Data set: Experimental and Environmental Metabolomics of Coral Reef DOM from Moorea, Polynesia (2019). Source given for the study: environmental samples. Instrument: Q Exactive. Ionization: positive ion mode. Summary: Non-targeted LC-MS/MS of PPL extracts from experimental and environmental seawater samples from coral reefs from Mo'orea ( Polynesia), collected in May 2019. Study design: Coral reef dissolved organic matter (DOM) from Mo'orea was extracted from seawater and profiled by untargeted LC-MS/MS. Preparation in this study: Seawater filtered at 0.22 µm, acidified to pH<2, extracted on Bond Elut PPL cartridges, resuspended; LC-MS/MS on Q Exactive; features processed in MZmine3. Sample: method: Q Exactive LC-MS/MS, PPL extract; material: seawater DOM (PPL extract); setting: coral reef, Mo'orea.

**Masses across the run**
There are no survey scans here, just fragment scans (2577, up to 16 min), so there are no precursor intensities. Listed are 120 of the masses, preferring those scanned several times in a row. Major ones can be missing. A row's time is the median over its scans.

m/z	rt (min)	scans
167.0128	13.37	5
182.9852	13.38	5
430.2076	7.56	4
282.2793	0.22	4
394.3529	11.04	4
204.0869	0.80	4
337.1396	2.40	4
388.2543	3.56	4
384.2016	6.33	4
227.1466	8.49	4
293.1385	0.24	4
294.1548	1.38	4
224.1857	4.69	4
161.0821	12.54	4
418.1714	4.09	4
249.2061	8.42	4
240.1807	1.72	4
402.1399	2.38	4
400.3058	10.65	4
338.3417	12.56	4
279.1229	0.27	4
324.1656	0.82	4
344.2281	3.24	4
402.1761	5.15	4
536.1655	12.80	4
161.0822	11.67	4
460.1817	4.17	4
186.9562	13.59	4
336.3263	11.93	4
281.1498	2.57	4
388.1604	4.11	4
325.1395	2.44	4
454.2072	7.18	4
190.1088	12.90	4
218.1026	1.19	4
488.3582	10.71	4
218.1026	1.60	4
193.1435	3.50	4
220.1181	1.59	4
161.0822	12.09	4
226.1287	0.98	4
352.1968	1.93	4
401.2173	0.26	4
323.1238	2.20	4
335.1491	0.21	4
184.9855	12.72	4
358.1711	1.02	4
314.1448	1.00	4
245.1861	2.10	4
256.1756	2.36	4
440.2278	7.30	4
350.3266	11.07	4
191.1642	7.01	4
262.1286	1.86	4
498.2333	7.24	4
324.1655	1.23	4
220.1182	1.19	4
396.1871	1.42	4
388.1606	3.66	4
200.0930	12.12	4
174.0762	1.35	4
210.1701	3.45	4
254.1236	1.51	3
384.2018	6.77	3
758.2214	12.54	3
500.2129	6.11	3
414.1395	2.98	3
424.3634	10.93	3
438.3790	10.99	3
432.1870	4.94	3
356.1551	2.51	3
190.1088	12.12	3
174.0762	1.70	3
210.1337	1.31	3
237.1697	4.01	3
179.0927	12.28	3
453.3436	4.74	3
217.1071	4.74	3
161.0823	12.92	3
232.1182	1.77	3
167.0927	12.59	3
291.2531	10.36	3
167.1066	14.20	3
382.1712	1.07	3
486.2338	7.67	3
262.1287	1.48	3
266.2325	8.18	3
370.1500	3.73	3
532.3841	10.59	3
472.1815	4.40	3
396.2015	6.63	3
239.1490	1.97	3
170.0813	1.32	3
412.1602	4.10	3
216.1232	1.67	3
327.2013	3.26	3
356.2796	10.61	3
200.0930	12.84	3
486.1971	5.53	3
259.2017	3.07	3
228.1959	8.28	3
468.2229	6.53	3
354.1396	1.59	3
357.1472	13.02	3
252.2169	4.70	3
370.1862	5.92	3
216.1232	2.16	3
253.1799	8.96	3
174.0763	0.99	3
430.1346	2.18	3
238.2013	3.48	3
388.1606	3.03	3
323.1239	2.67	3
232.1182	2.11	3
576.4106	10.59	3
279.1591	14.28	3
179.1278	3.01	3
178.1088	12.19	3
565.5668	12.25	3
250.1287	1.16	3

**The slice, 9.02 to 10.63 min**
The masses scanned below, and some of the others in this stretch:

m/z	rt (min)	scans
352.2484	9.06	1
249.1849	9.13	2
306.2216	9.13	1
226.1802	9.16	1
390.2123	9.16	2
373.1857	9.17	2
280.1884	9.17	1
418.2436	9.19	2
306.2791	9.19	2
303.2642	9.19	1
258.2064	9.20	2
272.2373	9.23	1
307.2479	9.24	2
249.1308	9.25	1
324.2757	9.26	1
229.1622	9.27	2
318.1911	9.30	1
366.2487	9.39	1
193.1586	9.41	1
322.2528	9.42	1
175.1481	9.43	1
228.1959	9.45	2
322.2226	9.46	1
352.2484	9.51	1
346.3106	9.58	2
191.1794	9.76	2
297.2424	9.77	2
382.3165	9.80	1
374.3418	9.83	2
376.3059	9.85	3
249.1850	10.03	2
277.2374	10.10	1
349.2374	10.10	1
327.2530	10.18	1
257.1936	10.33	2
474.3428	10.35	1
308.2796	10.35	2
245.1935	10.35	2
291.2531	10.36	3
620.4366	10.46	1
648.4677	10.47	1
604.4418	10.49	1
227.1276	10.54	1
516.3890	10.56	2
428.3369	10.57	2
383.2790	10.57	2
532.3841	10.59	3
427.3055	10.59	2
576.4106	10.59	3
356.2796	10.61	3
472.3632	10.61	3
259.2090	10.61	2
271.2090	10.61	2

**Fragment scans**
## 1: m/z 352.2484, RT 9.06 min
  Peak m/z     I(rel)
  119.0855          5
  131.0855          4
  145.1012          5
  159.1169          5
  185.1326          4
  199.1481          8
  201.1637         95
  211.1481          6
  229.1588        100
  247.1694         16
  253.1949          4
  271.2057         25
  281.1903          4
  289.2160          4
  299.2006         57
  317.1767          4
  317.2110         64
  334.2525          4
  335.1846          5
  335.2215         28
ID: Ion C20H34NO4+, likely [M+NH4]+ of C20H30O4; structure open.
Annotated peaks: 119.0855: C9H11+; 131.0855: C10H11+; 145.1012: C11H13+; 159.1169: C12H15+; 185.1326: C14H17+; 201.1637: C15H21+; 247.1694: C16H23O2+; 253.1949: C19H25+; 271.2057: C19H27O+; 281.1903: C20H25O+; 289.2160: C19H29O2+ loss of CH5NO2; 299.2006: C20H27O2+ loss of 2 H2O + NH3; 317.2110: C20H29O3+ loss of H2O + NH3; 335.2215: C20H31O4+ loss of NH3

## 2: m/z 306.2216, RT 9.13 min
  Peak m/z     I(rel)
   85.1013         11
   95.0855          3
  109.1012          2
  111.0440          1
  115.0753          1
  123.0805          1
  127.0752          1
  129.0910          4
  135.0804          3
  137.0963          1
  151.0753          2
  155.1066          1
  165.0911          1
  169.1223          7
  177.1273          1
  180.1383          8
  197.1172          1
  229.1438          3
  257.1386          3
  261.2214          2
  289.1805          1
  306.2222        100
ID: Small ions: 129.0910 C7H13O2+, 115.0753 C6H11O2+, 109.1012 C8H13+, 95.0855 C7H11+, 85.1013 C6H13+.

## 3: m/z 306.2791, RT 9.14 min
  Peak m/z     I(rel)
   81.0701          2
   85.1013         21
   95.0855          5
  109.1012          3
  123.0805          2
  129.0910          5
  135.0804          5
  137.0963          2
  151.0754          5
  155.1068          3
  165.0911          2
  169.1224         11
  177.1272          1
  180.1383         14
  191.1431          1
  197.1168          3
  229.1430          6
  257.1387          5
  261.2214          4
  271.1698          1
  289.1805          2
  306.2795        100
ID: Ion C20H36NO+, likely [M+H]+ of C20H35NO; structure open.
Annotated peaks: 81.0701: C6H9+; 85.1013: C6H13+; 95.0855: C7H11+; 109.1012: C8H13+; 123.0805: C8H11O+; 135.0804: C9H11O+; 137.0963: C9H13O+; 177.1272: C12H17O+; 180.1383: C11H18NO+; 191.1431: C13H19O+; 261.2214: C18H29O+ loss of C2H7N; 306.2795: C20H36NO+ precursor

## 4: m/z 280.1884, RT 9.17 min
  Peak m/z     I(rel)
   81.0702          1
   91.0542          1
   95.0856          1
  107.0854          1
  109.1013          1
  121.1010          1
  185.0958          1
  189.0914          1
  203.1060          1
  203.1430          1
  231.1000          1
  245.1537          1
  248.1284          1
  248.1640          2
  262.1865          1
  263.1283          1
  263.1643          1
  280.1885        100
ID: The ion is C14H27NNaO3+. Another ion of the same compound would help confirm this.

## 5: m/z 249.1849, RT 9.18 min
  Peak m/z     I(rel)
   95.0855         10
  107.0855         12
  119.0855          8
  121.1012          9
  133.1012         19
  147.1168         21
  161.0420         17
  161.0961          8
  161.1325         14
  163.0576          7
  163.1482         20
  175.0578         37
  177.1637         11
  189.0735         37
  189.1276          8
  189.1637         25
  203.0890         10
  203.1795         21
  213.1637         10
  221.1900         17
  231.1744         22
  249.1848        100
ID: The ion is C16H25O2+.
Annotated peaks: 95.0855: C7H11+; 107.0855: C8H11+; 119.0855: C9H11+; 121.1012: C9H13+; 133.1012: C10H13+; 147.1168: C11H15+; 161.0961: C11H13O+ loss of C5H12O; 161.1325: C12H17+ loss of C4H8O2; 163.1482: C12H19+ loss of C4H6O2; 177.1637: C13H21+ loss of C3H4O2; 189.1276: C13H17O+ loss of C3H8O; 189.1637: C14H21+ loss of C2H4O2; 203.1795: C15H23+ loss of CH2O2; 213.1637: C16H21+ loss of 2 H2O; 221.1900: C15H25O+ loss of CO; 231.1744: C16H23O+ loss of H2O; 249.1848: C16H25O2+ precursor

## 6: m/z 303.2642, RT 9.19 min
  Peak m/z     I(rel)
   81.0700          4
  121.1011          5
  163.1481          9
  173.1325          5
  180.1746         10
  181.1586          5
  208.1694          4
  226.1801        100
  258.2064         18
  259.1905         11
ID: Tentative composition C16H35N2O3+.
Annotated peaks: 81.0700: C6H9+; 121.1011: C9H13+; 163.1481: C12H19+; 208.1694: C13H22NO+; 226.1801: C13H24NO2+; 258.2064: C14H28NO3+ loss of C2H7N

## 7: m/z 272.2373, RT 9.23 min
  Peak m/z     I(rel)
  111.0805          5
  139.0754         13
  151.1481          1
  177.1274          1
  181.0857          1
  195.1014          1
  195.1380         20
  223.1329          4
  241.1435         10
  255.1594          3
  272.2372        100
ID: Small ions: 151.1481 C11H19+.

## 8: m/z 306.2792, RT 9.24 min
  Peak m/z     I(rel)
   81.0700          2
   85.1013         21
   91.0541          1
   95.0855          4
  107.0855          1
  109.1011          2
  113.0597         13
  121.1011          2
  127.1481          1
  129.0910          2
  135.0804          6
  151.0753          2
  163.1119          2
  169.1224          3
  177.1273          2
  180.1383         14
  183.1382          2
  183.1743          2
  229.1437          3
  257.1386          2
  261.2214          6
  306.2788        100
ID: Ion C20H36NO+, likely [M+H]+ of C20H35NO; structure open. Likely class: Benzene and substituted derivatives. A better scan would help confirm this.
Candidates for C20H35NO [M+H]+, with the chance of each: 2-tert-butyl-6-[(dibutylamino)methyl]-4-methylphenol, CCCCN(CCCC)Cc1cc(C)cc(C(C)(C)C)c1O, p=34%; something else, p=66%
Annotated peaks: 81.0700: C6H9+; 85.1013: C6H13+; 91.0541: C7H7+; 95.0855: C7H11+; 107.0855: C8H11+; 109.1011: C8H13+; 121.1011: C9H13+; 127.1481: C9H19+; 135.0804: C9H11O+; 163.1119: C11H15O+; 177.1273: C12H17O+; 180.1383: C11H18NO+; 183.1743: C12H23O+; 261.2214: C18H29O+ loss of C2H7N; 306.2788: C20H36NO+ precursor

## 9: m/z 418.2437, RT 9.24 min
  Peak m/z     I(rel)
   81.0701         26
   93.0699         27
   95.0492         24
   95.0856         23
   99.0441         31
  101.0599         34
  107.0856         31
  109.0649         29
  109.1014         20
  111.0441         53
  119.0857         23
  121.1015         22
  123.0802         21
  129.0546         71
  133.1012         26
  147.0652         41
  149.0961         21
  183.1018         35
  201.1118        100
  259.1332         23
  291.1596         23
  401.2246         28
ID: Tentative composition C20H36NO8+.
Annotated peaks: 81.0701: C6H9+; 93.0699: C7H9+; 95.0492: C6H7O+; 95.0856: C7H11+; 99.0441: C5H7O2+; 101.0599: C5H9O2+; 107.0856: C8H11+; 109.0649: C7H9O+; 109.1014: C8H13+; 111.0441: C6H7O2+; 119.0857: C9H11+; 121.1015: C9H13+; 123.0802: C8H11O+; 129.0546: C6H9O3+; 133.1012: C10H13+; 147.0652: C6H11O4+; 149.0961: C10H13O+; 183.1018: C10H15O3+; 201.1118: C10H17O4+; 291.1596: C17H23O4+

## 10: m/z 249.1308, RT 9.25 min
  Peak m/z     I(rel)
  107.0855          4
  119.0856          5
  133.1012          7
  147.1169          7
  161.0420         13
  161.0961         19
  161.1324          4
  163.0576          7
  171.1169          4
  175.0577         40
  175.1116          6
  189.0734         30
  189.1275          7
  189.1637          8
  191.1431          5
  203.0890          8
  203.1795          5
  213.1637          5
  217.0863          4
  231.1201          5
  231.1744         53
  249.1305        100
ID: The ion is C15H21OS+.
Annotated peaks: 107.0855: C8H11+; 119.0856: C9H11+; 133.1012: C10H13+; 147.1169: C11H15+; 161.0420: C10H9S+ loss of C5H12O; 161.0961: C11H13O+ loss of C4H8S; 161.1324: C12H17+ loss of C3H4OS; 163.0576: C10H11S+ loss of C5H10O; 171.1169: C13H15+ loss of C2H6OS; 175.0577: C11H11S+ loss of C4H10O; 175.1116: C12H15O+ loss of C3H6S; 189.0734: C12H13S+ loss of C3H8O; 189.1275: C13H17O+ loss of C2H4S; 189.1637: C14H21+ loss of COS; 191.1431: C13H19O+ loss of C2H2S; 203.0890: C13H15S+ loss of C2H6O; 231.1201: C15H19S+ loss of H2O; 249.1305: C15H21OS+ precursor

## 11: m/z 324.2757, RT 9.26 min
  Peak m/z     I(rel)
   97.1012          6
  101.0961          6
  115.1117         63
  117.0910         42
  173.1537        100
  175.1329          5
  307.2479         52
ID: Small ions: 117.0910 C6H13O2+, 115.1117 C7H15O+, 101.0961 C6H13O+, 97.1012 C7H13+.

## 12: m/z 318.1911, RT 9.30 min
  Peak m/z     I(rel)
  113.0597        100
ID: Tentative composition C15H28NO6+.
Annotated peaks: 113.0597: C6H9O2+

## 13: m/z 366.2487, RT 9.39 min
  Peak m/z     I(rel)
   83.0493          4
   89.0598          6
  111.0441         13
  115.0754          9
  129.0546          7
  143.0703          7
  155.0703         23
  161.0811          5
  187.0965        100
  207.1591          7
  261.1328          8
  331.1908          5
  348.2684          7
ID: Ion C17H36NO7+, likely [M+NH4]+ of C17H32O7; structure open.
Annotated peaks: 83.0493: C5H7O+; 89.0598: C4H9O2+; 111.0441: C6H7O2+; 115.0754: C6H11O2+; 129.0546: C6H9O3+; 143.0703: C7H11O3+; 155.0703: C8H11O3+; 161.0811: C7H13O4+; 187.0965: C9H15O4+; 207.1591: C10H23O4+

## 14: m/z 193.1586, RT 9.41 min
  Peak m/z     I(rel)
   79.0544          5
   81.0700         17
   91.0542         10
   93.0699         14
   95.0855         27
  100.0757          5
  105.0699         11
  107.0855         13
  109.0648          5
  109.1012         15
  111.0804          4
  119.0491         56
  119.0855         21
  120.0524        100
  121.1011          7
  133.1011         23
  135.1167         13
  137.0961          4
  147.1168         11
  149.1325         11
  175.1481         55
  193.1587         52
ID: The ion is C13H21O+. May be an in-source fragment.
Annotated peaks: 79.0544: C6H7+; 81.0700: C6H9+; 91.0542: C7H7+; 93.0699: C7H9+; 95.0855: C7H11+ loss of C6H10O; 105.0699: C8H9+ loss of C5H12O; 107.0855: C8H11+ loss of C5H10O; 109.0648: C7H9O+ loss of C6H12; 109.1012: C8H13+ loss of C5H8O; 111.0804: C7H11O+ loss of C6H10; 119.0855: C9H11+ loss of C4H10O; 121.1011: C9H13+ loss of C4H8O; 133.1011: C10H13+ loss of C3H8O; 135.1167: C10H15+ loss of C3H6O; 137.0961: C9H13O+ loss of C4H8; 147.1168: C11H15+ loss of C2H6O; 149.1325: C11H17+ loss of C2H4O; 175.1481: C13H19+ loss of H2O; 193.1587: C13H21O+ precursor

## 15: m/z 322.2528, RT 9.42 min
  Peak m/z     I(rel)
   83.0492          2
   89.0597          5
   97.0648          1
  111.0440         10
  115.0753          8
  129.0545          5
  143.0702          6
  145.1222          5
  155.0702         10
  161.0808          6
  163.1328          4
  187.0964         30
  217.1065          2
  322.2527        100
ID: Small ions: 145.1222 C8H17O2+, 115.0753 C6H11O2+, 111.0440 C6H7O2+, 89.0597 C4H9O2+, 83.0492 C5H7O+. Often a marker: 89.0597 (polyethylene glycol unit); isomers are possible.

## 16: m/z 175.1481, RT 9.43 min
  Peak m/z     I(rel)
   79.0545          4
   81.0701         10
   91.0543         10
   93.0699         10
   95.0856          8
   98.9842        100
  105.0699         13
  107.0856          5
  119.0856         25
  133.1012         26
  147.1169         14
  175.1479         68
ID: The ion is C13H19+.

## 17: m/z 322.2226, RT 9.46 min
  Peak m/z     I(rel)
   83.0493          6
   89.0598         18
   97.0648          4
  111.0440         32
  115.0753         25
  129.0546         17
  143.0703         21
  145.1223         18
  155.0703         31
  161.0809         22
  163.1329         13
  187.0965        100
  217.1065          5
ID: The ion is C15H32NO6+.
Annotated peaks: 83.0493: C5H7O+; 89.0598: C4H9O2+; 97.0648: C6H9O+; 111.0440: C6H7O2+; 115.0753: C6H11O2+; 129.0546: C6H9O3+; 143.0703: C7H11O3+; 145.1223: C8H17O2+; 155.0703: C8H11O3+; 161.0809: C7H13O4+; 163.1329: C8H19O3+

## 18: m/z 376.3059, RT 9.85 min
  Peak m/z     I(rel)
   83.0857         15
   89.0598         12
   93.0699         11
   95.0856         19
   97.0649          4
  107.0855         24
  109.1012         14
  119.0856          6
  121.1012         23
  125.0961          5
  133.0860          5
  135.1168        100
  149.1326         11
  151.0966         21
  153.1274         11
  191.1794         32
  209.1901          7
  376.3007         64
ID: Formula candidates: C20H42NO5+ 0.80. Under C20H42NO5+: peaks explained: 191.1794 C14H23+, 153.1274 C10H17O+, 151.0966 C6H15O4+, 149.1326 C11H17+, 135.1168 C10H15+, 125.0961 C8H13O+, 121.1012 C9H13+, 119.0856 C9H11+, 109.1012 C8H13+, 107.0855 C8H11+, 97.0649 C6H9O+, 95.0856 C7H11+, 93.0699 C7H9+, 83.0857 C6H11+.

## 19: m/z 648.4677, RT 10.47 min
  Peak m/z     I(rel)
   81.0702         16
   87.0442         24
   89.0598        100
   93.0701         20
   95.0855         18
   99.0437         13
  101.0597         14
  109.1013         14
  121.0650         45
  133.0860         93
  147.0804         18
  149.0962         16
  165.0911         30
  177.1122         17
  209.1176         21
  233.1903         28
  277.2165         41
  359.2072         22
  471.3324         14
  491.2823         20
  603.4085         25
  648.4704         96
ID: Ion C34H66NO10+, likely [M+NH4]+ of C34H62O10; structure open. Likely class: Benzene and substituted derivatives.
Candidates for C34H62O10 [M+NH4]+, with the chance of each: CCOCCOCCOCCOCCOCCOCCOCCOCCOCCOc1ccc(C(C)(C)CC(C)(C)C)cc1 (in silico), p=19%; something else, p=81%
Annotated peaks: 81.0702: C6H9+; 87.0442: C4H7O2+; 93.0701: C7H9+; 95.0855: C7H11+; 99.0437: C5H7O2+; 101.0597: C5H9O2+; 109.1013: C8H13+; 121.0650: C8H9O+; 147.0804: C10H11O+; 149.0962: C10H13O+; 165.0911: C10H13O2+; 209.1176: C12H17O3+; 233.1903: C16H25O+; 277.2165: C18H29O2+; 359.2072: C18H31O7+; 471.3324: C26H47O7+; 648.4704: C34H66NO10+ precursor

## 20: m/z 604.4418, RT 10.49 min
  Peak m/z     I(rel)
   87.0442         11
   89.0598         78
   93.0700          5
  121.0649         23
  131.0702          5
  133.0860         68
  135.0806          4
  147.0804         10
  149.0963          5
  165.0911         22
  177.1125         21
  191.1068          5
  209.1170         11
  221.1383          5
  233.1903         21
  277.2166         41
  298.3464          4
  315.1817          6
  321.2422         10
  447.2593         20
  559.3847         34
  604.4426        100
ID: Ion C32H62NO9+, likely [M+NH4]+ of C32H58O9; structure open. Likely class: Benzene and substituted derivatives.
Candidates for C32H58O9 [M+NH4]+, with the chance of each: CCOCCOCCOCCOCCOCCOCCOCCOCCOc1ccc(C(C)(C)CC(C)(C)C)cc1 (in silico), p=18%; something else, p=82%
Annotated peaks: 87.0442: C4H7O2+; 93.0700: C7H9+; 121.0649: C8H9O+; 131.0702: C6H11O3+; 135.0806: C9H11O+; 147.0804: C10H11O+; 149.0963: C10H13O+; 165.0911: C10H13O2+; 191.1068: C12H15O2+; 209.1170: C12H17O3+; 233.1903: C16H25O+; 277.2166: C18H29O2+; 298.3464: C20H44N+; 321.2422: C20H33O3+; 447.2593: C22H39O9+; 559.3847: C30H55O9+ loss of C2H7N; 604.4426: C32H62NO9+ precursor

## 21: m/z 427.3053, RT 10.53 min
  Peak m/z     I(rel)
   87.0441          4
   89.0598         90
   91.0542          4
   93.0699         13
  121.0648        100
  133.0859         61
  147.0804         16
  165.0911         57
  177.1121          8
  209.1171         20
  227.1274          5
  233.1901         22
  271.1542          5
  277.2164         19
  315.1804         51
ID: The ion is C24H43O6+. Likely class: Benzene and substituted derivatives.
Annotated peaks: 87.0441: C4H7O2+; 91.0542: C7H7+; 93.0699: C7H9+; 121.0648: C8H9O+; 147.0804: C10H11O+; 165.0911: C10H13O2+; 209.1171: C12H17O3+; 227.1274: C12H19O4+; 233.1901: C16H25O+; 271.1542: C14H23O5+; 277.2164: C18H29O2+; 315.1804: C16H27O6+

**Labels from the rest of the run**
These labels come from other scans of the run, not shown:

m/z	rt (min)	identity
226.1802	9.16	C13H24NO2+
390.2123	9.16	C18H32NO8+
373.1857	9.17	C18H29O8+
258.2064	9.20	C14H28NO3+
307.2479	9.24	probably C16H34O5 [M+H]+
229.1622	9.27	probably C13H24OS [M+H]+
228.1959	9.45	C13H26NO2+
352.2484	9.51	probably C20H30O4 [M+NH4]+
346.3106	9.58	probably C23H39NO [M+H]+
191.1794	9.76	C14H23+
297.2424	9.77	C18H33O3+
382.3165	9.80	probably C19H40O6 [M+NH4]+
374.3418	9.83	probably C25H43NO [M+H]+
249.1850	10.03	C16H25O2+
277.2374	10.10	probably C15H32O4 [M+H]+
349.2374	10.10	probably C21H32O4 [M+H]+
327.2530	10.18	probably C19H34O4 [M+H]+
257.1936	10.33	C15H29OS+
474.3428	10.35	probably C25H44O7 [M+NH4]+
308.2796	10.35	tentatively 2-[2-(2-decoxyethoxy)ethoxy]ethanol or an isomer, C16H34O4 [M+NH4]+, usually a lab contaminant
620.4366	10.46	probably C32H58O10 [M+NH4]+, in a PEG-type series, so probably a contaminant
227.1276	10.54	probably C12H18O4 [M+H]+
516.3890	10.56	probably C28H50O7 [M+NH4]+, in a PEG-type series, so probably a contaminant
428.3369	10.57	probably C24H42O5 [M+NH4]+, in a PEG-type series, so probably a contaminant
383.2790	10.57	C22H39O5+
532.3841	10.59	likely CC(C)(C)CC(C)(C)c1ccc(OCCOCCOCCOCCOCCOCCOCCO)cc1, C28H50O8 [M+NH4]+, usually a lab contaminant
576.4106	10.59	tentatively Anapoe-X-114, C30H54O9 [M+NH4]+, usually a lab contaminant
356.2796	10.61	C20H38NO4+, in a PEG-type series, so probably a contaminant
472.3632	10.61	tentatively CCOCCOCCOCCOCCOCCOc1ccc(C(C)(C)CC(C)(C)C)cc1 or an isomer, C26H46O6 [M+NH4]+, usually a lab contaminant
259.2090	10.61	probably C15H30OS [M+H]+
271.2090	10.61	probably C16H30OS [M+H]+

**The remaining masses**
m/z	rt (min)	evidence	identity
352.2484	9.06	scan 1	probably C20H30O4 [M+NH4]+
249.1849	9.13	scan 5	C16H25O2+
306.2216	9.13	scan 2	not assigned
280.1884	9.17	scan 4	probably C14H27NNaO3+
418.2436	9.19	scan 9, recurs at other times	tentatively C20H36NO8+ (perhaps background, or a peak's tail)
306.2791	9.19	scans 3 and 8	probably C20H35NO [M+H]+
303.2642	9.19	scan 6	tentatively C16H35N2O3+
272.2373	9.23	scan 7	not assigned
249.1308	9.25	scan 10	C15H21OS+
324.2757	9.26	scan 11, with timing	probably [M+NH4]+ of the molecule that gives 307.2479 (C16H34O5)
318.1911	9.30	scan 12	tentatively C15H28NO6+
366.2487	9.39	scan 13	probably C17H32O7 [M+NH4]+
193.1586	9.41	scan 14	C13H21O+
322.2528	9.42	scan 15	not assigned
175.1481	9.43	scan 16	probably C13H19+
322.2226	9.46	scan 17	C15H32NO6+
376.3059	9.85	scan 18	not assigned
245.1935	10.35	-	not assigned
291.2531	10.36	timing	probably [M+H]+ of the molecule that gives 308.2796 (tentatively 2-[2-(2-decoxyethoxy)ethoxy]ethanol or an isomer), usually a lab contaminant
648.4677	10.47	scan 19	probably C34H62O10 [M+NH4]+, in a PEG-type series, so probably a contaminant
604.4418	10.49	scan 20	probably C32H58O9 [M+NH4]+, in a PEG-type series, so probably a contaminant
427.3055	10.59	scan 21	C24H43O6+

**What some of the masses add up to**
- At 9.24 min, 2 masses probably come from one molecule, C16H34O5: 307.2479 [M+H]+ and 324.2757 [M+NH4]+.
- At 10.35 min, 2 masses probably come from one molecule, tentatively 2-[2-(2-decoxyethoxy)ethoxy]ethanol or an isomer (C16H34O4), usually a lab contaminant: 308.2796 [M+NH4]+ and 291.2531 [M+H]+.